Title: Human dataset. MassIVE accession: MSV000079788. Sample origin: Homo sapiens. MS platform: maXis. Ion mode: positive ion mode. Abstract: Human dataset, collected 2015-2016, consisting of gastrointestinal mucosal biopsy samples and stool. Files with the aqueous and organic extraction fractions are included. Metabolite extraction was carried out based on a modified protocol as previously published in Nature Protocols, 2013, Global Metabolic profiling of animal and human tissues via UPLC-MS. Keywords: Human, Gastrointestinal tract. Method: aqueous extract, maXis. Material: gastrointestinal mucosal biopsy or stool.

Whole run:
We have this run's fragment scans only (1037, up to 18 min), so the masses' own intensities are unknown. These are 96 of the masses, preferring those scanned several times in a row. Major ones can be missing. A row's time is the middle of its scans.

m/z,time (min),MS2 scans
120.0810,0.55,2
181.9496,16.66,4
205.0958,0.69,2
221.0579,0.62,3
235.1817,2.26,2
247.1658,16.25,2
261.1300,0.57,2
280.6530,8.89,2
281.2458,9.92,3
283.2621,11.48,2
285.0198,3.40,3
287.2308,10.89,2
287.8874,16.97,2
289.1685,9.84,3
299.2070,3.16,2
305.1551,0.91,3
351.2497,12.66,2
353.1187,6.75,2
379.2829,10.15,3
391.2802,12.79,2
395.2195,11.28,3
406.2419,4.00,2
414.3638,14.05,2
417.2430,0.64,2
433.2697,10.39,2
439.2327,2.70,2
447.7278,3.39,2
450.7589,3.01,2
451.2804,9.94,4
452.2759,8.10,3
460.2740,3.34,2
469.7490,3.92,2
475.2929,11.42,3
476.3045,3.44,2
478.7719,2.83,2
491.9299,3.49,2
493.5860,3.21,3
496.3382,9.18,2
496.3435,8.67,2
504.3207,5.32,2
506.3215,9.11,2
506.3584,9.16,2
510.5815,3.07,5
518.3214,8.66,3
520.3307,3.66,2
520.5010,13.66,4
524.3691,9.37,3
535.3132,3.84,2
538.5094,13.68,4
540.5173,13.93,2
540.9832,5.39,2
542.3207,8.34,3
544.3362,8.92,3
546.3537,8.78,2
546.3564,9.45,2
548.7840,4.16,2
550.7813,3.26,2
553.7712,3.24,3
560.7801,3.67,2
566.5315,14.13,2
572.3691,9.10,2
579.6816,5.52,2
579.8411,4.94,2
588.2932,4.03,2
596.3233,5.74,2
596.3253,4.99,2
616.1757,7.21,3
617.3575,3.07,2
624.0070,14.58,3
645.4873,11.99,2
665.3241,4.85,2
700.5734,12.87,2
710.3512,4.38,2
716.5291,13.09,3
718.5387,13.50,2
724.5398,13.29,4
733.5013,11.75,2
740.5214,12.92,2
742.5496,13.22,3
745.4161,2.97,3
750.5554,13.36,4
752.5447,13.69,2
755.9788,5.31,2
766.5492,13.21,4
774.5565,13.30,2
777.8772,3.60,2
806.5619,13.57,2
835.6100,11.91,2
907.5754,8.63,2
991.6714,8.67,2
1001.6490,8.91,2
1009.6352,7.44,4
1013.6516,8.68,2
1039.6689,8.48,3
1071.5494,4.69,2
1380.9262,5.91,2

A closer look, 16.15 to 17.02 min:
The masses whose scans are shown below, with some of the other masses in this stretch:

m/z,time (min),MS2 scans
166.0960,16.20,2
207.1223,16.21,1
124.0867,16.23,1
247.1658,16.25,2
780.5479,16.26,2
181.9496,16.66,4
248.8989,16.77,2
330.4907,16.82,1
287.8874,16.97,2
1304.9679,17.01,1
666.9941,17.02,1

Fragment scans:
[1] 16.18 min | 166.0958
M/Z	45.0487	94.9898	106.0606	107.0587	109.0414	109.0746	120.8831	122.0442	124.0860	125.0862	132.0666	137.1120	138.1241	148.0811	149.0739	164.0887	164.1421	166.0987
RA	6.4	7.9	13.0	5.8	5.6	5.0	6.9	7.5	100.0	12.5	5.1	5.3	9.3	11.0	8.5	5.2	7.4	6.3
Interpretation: Likely formula C8H11N3O ([M+H]+, ion C8H12N3O+). This scan alone may not settle the call.
Peaks: 109.0746: C6H9N2+ | 124.0860: C6H10N3+ | 166.0987: precursor

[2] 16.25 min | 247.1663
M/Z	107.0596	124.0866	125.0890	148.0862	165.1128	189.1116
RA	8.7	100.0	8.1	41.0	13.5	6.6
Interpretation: Best ion formula, uncertain: C12H19N6+.
Peaks: 107.0596: C6H7N2+ | 124.0866: C6H10N3+ | 148.0862: C8H10N3+ | 165.1128: C8H13N4+ | 189.1116: C10H13N4+

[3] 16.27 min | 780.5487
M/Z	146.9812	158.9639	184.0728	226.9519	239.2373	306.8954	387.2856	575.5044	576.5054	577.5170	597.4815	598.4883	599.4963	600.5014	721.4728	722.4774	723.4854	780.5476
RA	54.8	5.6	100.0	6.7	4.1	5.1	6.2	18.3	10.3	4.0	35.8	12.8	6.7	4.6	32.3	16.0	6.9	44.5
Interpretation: Best ion formula, uncertain: C42H80NNaO8P+. Likely class: Glycerophospholipids.
Peaks: 146.9812: C2H5NaO4P+ | 239.2373: C16H31O+ | 598.4883: C33H70NNaO4P+ | 721.4728: C39H71NaO8P+ | 723.4854: C39H73NaO8P+ | 780.5476: precursor

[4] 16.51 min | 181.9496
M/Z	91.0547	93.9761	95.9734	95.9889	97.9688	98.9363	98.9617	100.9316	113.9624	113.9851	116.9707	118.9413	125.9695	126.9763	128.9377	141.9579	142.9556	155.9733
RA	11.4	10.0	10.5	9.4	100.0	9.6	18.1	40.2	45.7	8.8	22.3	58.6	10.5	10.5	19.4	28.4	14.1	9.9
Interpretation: Reads as inorganic or metal-containing ion. This scan alone may not settle the call.

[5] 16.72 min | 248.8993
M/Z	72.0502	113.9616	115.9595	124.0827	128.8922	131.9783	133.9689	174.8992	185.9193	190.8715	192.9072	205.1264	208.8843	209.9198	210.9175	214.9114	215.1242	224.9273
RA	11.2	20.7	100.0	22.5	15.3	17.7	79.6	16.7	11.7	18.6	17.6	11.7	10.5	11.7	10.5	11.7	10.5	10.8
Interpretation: Losses from the precursor: H2S to 214.9114, C2H2O3 to 174.8992. No confident formula. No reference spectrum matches.

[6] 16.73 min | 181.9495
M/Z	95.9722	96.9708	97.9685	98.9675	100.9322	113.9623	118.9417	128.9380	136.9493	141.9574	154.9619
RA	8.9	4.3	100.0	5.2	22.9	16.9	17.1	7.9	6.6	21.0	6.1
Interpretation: Reads as inorganic or metal-containing ion.

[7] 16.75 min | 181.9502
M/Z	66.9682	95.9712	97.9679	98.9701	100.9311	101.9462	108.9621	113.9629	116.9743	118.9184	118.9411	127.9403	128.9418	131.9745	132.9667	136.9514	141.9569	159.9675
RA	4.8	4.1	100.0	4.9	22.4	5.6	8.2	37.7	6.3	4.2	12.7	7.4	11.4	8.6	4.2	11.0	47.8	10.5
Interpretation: Reads as inorganic or metal-containing ion.

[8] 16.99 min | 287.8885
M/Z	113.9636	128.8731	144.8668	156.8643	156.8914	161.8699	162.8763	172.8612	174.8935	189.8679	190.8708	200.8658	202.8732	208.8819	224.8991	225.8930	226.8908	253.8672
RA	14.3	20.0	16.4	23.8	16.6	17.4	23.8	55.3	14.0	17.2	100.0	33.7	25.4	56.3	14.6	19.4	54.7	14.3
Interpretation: Reads as inorganic or metal-containing ion. This scan alone may not settle the call.

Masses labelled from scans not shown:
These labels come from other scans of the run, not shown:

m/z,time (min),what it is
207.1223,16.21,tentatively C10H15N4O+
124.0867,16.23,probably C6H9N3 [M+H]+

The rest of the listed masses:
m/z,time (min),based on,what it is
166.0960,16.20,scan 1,probably C8H11N3O [M+H]+
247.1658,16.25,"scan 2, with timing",probably [2M+H]+ of the molecule that gives 124.0867 (C6H9N3)
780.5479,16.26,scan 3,tentatively C42H80NNaO8P+
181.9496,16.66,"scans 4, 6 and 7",probably an inorganic or metal-containing ion
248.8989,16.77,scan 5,unknown
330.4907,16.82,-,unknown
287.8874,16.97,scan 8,probably an inorganic or metal-containing ion
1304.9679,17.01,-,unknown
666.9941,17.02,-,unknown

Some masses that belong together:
- At 16.23 min, 2 masses probably come from one molecule, C6H9N3: 124.0867 [M+H]+ and 247.1658 [2M+H]+.